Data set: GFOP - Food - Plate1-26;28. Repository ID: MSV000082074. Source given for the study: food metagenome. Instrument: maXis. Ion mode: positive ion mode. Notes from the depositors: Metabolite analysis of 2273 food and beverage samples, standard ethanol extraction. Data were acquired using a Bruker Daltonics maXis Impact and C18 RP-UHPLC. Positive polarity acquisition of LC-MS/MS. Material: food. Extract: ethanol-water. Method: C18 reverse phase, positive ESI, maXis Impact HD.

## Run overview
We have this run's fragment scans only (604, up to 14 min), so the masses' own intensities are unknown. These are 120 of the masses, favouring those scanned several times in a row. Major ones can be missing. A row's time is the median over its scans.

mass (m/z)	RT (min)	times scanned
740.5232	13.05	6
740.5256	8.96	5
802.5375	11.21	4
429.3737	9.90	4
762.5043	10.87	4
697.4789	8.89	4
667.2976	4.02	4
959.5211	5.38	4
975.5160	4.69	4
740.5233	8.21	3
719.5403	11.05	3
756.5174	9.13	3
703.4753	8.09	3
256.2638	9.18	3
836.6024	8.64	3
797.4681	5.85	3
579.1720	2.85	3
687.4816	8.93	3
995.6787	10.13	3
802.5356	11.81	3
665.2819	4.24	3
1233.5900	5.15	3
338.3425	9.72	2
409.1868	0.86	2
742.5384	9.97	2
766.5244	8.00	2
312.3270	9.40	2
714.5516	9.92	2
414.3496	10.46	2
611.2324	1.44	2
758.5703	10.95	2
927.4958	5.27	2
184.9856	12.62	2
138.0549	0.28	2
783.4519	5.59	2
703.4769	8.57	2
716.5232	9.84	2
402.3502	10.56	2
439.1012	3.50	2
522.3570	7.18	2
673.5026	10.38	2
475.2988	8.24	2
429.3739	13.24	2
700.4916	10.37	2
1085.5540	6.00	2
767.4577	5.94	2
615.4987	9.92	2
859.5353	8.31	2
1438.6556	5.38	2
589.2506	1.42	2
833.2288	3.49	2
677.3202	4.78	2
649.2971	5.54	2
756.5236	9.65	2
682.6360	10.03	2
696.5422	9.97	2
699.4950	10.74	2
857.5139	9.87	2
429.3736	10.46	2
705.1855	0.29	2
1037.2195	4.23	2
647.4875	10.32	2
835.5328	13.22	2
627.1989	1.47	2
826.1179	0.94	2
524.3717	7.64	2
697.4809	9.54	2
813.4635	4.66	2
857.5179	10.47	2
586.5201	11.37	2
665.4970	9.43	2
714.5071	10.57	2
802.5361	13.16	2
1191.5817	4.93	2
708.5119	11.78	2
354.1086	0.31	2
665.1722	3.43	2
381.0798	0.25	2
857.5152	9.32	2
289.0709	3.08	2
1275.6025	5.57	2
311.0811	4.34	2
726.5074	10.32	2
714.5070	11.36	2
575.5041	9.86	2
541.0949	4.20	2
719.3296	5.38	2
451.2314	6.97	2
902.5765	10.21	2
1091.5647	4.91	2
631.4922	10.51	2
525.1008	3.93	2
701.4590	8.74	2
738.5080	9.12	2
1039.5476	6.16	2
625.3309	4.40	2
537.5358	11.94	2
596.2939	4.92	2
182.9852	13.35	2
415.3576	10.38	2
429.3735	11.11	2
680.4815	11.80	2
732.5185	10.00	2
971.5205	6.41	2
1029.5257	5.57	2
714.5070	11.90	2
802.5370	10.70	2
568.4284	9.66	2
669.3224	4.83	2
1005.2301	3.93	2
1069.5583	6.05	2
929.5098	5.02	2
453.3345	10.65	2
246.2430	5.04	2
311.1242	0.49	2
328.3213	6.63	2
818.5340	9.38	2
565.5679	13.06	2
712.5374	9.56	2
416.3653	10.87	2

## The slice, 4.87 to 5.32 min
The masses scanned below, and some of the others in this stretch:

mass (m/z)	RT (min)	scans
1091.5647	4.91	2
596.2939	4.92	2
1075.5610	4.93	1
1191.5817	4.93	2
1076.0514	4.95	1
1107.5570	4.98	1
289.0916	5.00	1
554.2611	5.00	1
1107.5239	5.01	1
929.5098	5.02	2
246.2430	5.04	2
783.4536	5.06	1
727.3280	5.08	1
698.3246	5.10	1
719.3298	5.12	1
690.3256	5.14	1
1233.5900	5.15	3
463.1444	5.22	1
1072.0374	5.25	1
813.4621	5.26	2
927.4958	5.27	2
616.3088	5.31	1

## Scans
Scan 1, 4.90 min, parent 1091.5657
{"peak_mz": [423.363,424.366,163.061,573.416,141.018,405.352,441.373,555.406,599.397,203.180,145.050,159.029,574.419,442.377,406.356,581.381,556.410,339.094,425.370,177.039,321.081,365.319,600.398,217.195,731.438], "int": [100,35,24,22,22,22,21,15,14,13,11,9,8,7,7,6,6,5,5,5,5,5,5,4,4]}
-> Likely formula C53H86O23 ([M+H]+, ion C53H87O23+). Estimated probability 0.98.
Fragment ions: 731.438 C41H63O11+; 441.373 C30H49O2+; 423.363 C30H47O+; 405.352 C30H45+; 365.319 C27H41+; 339.094 C12H19O11+; 321.081 C12H17O10+; 217.195 C16H25+; 203.180 C15H23+; 177.039 C6H9O6+; 163.061 C6H11O5+; 159.029 C6H7O5+; 145.050 C6H9O4+; 141.018 C6H5O4+
Structure candidates for C53H86O23 [M+H]+, most likely first: CC1(C)CC(OC2OCC(O)C(O)C2O)C2(C)CCC3(C)C(=CCC4C5(C)CCC(OC6OC(C(=O)O)C(O)C(O)C6OC6OC(CO)C(O)C(O)C6OC6OC(CO)C(O)C(O)C6O)C(C)(CO)C5CCC43C)C2C1 (in silico) 9%; CC1(C)CC2C3=CCC4C5(C)CCC(OC6OC(C(=O)O)C(O)C(O)C6OC6OC(CO)C(O)C(O)C6OC6OC(CO)C(O)C(O)C6O)C(C)(CO)C5CCC4(C)C3(C)CCC2(C)CC1OC1OCC(O)C(O)C1O 8%; something else 83%

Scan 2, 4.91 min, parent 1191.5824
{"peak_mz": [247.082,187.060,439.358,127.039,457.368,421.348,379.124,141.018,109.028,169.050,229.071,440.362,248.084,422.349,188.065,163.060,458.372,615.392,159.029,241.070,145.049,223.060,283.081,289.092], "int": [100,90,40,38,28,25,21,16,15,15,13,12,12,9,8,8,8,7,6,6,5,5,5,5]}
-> Likely formula C57H90O26 ([M+H]+, ion C57H91O26+). Estimated probability 0.93. Class: Organooxygen compounds.
Fragment ions: 457.368 C30H49O3+; 439.358 C30H47O2+; 421.348 C30H45O+; 379.124 C15H23O11+; 289.092 C12H17O8+; 283.081 C13H15O7+; 247.082 C10H15O7+; 241.070 C11H13O6+; 229.071 C10H13O6+; 223.060 C11H11O5+; 187.060 C8H11O5+; 169.050 C8H9O4+; 163.060 C6H11O5+; 159.029 C6H7O5+; 145.049 C6H9O4+; 141.018 C6H5O4+; 127.039 C6H7O3+; 109.028 C6H5O2+

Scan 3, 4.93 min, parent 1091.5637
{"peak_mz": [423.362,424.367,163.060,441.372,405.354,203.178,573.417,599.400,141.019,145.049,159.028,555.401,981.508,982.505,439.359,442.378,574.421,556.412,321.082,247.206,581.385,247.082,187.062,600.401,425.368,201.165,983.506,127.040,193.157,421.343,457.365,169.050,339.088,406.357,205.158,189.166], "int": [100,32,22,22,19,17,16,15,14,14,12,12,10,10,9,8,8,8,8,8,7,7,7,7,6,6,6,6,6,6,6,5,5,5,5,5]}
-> Likely formula C53H86O23 ([M+H]+, ion C53H87O23+). Estimated probability 0.96.
Fragment ions: 983.506 C46H79O22+; 981.508 C50H77O19+; 441.372 C30H49O2+; 439.359 C30H47O2+; 423.362 C30H47O+; 339.088 C19H15O6+; 321.082 C12H17O10+; 247.206 C17H27O+; 247.082 C10H15O7+; 205.158 C14H21O+; 169.050 C8H9O4+; 163.060 C6H11O5+; 159.028 C6H7O5+; 145.049 C6H9O4+; 141.019 C6H5O4+; 127.040 C6H7O3+
Structure candidates for C53H86O23 [M+H]+, most likely first: CC1(C)CC(OC2OCC(O)C(O)C2O)C2(C)CCC3(C)C(=CCC4C5(C)CCC(OC6OC(C(=O)O)C(O)C(O)C6OC6OC(CO)C(O)C(O)C6OC6OC(CO)C(O)C(O)C6O)C(C)(CO)C5CCC43C)C2C1 (in silico) 9%; CC1(C)CC2C3=CCC4C5(C)CCC(OC6OC(C(=O)O)C(O)C(O)C6OC6OC(CO)C(O)C(O)C6OC6OC(CO)C(O)C(O)C6O)C(C)(CO)C5CCC4(C)C3(C)CCC2(C)CC1OC1OCC(O)C(O)C1O 8%; something else 83%

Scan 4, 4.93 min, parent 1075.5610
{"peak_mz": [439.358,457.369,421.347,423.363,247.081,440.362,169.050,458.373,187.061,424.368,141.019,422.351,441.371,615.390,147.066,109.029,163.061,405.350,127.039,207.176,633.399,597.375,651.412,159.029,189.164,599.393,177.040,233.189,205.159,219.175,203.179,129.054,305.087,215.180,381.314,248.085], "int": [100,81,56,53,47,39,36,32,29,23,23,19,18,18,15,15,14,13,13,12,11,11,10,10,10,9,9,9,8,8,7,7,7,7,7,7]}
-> Low-mass fragments fit 141.019 C6H5O4+, 127.039 C6H7O3+, 109.029 C6H5O2+. Formula: undetermined. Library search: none.

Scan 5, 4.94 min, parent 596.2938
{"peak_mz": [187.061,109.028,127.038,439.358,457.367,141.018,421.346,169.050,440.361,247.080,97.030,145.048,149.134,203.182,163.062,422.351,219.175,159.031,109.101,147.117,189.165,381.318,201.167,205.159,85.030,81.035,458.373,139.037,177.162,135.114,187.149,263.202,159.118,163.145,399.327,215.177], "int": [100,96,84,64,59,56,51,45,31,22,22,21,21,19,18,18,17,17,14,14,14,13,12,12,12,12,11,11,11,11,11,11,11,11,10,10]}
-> Low-mass fragments fit 147.117 C11H15+, 109.101 C8H13+, 109.028 C6H5O2+. Formula: undetermined. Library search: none.

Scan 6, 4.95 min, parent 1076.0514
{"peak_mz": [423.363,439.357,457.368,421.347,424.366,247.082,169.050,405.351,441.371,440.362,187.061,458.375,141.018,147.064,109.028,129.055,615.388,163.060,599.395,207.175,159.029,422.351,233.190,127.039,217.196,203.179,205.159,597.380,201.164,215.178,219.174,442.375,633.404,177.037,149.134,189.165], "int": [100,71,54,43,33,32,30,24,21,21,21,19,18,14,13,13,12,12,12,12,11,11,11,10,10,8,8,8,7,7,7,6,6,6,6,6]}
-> Low-mass fragments fit 129.055 C6H9O3+, 109.028 C6H5O2+. Formula: undetermined. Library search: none.

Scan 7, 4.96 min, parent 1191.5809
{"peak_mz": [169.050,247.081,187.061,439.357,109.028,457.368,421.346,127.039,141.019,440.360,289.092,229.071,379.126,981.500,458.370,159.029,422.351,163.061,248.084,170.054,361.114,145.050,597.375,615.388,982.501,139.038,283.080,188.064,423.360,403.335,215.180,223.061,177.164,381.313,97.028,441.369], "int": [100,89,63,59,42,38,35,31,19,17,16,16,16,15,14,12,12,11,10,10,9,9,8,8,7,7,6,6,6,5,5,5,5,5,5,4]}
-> Likely formula C57H90O26 ([M+H]+, ion C57H91O26+). Estimated probability 0.92. Class: Organooxygen compounds.
Fragment ions: 457.368 C30H49O3+; 439.357 C30H47O2+; 421.346 C30H45O+; 403.335 C30H43+; 361.114 C15H21O10+; 289.092 C12H17O8+; 283.080 C13H15O7+; 247.081 C10H15O7+; 229.071 C10H13O6+; 223.061 C11H11O5+; 215.180 C16H23+; 187.061 C8H11O5+; 177.164 C13H21+; 169.050 C8H9O4+; 163.061 C6H11O5+; 159.029 C6H7O5+; 145.050 C6H9O4+; 141.019 C6H5O4+; 127.039 C6H7O3+; 109.028 C6H5O2+; 97.028 C5H5O2+

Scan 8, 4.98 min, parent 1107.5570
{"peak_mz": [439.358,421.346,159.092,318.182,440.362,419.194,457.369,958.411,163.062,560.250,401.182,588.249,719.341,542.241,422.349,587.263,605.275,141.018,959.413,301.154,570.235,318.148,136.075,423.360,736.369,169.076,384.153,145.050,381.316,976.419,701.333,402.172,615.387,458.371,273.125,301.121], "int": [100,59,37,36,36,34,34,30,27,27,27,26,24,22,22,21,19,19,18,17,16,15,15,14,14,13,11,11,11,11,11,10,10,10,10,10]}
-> The ion is C53H87O24+. This scan alone may not settle the call.

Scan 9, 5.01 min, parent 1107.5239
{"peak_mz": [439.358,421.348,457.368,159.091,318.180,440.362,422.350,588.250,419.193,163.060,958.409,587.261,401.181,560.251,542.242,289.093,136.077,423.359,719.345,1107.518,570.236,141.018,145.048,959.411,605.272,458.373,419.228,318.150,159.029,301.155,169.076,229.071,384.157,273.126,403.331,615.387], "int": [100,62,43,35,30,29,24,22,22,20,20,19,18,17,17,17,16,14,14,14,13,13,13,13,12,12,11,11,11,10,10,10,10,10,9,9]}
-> [M+Na]+ of C50H84O25; a weak lead is Capsianoside ii, C=CC(C)(CCC=C(C)CCC=C(C)CCC=C(C)COC1OC(C)C(O)C(OC2OC(COC3OC(C)C(O)C(O)C3O)C(O)C(O)C2O)C1O)OC1OC(CO)C(O)C(O)C1OC1OC(CO)C(O)C(O)C1O or something close to it. Estimated probability 0.70. Class: Prenol lipids. This ion alone may not settle the call.
Fragment ions: 1107.518 precursor; 959.411 C43H68NaO22+; 719.345 C32H56NaO16+; 457.368 C30H49O3+; 439.358 C30H47O2+; 423.359 C28H48NaO+; 421.348 C30H45O+; 419.228 C20H35O9+; 419.193 C19H31O10+; 401.181 C19H29O9+; 318.180 C17H27NaO4+•; 301.155 C20H22NaO+; 289.093 C12H17O8+; 273.126 C18H18NaO+; 229.071 C10H13O6+; 163.060 C6H11O5+; 159.029 C6H7O5+; 145.048 C4H10NaO4+; 141.018 C6H5O4+

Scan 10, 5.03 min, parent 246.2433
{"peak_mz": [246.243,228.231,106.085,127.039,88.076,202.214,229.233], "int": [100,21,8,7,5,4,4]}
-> The ion is C14H32NO2+. Estimated probability 1.00.
Fragment ions: 246.243 precursor; 228.231 C14H30NO+ (loss of H2O); 106.085 C4H12NO2+; 88.076 C4H10NO+
Structure candidates, most likely first: 2-[decyl(2-hydroxyethyl)amino]ethanol, CCCCCCCCCCN(CCO)CCO as [M+H]+ 16%; Myristic acid, CCCCCCCCCCCCCC(=O)O as [M+NH4]+ 6%; something else 78%

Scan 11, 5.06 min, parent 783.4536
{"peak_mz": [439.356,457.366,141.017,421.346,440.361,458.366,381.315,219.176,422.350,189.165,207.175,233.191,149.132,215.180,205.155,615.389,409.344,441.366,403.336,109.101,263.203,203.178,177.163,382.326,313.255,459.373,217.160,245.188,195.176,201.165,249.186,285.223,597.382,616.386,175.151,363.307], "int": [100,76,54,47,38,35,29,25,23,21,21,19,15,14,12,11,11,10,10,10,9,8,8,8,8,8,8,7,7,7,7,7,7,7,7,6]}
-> Likely formula C41H66O14 ([M+H]+, ion C41H67O14+). Estimated probability 0.95.
Fragment ions: 615.389 C36H55O8+; 597.382 C29H57O12+; 457.366 C30H49O3+; 439.356 C30H47O2+; 421.346 C30H45O+; 403.336 C30H43+; 381.315 C27H41O+; 285.223 C20H29O+; 249.186 C16H25O2+; 233.191 C16H25O+; 215.180 C16H23+; 207.175 C14H23O+; 189.165 C14H21+; 177.163 C13H21+; 149.132 C11H17+; 109.101 C8H13+

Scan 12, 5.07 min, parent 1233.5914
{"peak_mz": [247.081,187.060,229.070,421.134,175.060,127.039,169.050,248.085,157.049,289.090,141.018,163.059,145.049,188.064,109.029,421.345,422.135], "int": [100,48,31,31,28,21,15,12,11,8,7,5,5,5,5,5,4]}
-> The ion is C59H93O27+. Estimated probability 0.97.
Fragment ions: 421.345 C30H45O+; 421.134 C17H25O12+; 247.081 C10H15O7+; 229.070 C10H13O6+; 187.060 C8H11O5+; 175.060 C7H11O5+; 169.050 C8H9O4+; 163.059 C6H11O5+; 157.049 C7H9O4+; 145.049 C6H9O4+; 141.018 C6H5O4+; 127.039 C6H7O3+; 109.029 C6H5O2+

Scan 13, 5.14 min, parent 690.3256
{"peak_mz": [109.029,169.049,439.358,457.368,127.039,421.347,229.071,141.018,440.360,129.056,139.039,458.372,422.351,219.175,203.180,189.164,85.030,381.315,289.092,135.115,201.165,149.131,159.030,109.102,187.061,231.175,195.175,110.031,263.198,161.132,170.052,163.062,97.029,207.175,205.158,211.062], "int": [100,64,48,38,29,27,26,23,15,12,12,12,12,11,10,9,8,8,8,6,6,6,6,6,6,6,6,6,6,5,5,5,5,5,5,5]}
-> Low-mass fragments fit 161.132 C12H17+, 141.018 C6H5O4+, 127.039 C6H7O3+, 109.029 C6H5O2+, 97.029 C5H5O2+. Formula: undetermined. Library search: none.

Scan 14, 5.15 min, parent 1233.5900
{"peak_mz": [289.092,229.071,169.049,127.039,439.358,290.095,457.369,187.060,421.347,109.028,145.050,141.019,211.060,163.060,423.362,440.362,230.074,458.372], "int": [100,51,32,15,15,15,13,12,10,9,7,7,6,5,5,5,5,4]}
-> The ion is C59H93O27+. Estimated probability 0.97.
Fragment ions: 457.369 C30H49O3+; 439.358 C30H47O2+; 423.362 C30H47O+; 421.347 C30H45O+; 289.092 C12H17O8+; 229.071 C10H13O6+; 211.060 C10H11O5+; 187.060 C8H11O5+; 169.049 C8H9O4+; 163.060 C6H11O5+; 145.050 C6H9O4+; 141.019 C6H5O4+; 127.039 C6H7O3+; 109.028 C6H5O2+

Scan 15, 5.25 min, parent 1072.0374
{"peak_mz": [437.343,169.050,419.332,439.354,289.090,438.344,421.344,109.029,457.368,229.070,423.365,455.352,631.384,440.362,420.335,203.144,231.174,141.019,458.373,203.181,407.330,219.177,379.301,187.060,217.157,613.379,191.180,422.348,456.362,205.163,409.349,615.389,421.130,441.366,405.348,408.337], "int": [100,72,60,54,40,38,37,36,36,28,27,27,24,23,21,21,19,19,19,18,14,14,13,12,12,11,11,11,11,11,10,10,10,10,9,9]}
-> Low-mass fragments fit 141.019 C6H5O4+, 109.029 C6H5O2+. Formula: undetermined. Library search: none.

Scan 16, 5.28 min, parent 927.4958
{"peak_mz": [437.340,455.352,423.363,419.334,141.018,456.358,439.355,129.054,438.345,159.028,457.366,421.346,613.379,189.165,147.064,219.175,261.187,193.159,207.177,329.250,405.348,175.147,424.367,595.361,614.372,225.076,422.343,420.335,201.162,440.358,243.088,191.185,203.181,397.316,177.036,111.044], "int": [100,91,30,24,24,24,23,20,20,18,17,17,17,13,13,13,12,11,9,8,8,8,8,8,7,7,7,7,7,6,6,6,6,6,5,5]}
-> Likely formula C47H74O18 ([M+H]+, ion C47H75O18+). Estimated probability 0.92. Class: Prenol lipids.
Fragment ions: 613.379 C29H57O13+; 595.361 C36H51O7+; 457.366 C30H49O3+; 455.352 C30H47O3+; 439.355 C30H47O2+; 437.340 C30H45O2+; 423.363 C30H47O+; 421.346 C30H45O+; 225.076 C11H13O5+; 219.175 C15H23O+; 193.159 C13H21O+; 175.147 C13H19+; 159.028 C6H7O5+; 141.018 C6H5O4+; 129.054 C6H9O3+; 111.044 C6H7O2+

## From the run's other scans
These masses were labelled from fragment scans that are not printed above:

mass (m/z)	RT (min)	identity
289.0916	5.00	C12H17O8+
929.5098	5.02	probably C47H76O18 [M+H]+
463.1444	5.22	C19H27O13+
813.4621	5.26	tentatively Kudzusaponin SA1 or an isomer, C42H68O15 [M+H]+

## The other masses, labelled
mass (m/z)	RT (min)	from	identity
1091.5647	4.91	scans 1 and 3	probably C53H86O23 [M+H]+
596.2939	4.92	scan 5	unknown
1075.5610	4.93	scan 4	unknown
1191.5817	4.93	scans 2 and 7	probably C57H90O26 [M+H]+
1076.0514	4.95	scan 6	unknown
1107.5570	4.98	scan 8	probably C53H87O24+
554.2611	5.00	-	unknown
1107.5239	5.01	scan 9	tentatively Capsianoside ii or an isomer, C50H84O25 [M+Na]+
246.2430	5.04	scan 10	C14H32NO2+
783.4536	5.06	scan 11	probably C41H66O14 [M+H]+
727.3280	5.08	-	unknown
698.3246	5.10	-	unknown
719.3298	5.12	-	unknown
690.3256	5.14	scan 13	unknown
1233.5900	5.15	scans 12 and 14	C59H93O27+
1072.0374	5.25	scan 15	unknown
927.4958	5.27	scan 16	probably C47H74O18 [M+H]+
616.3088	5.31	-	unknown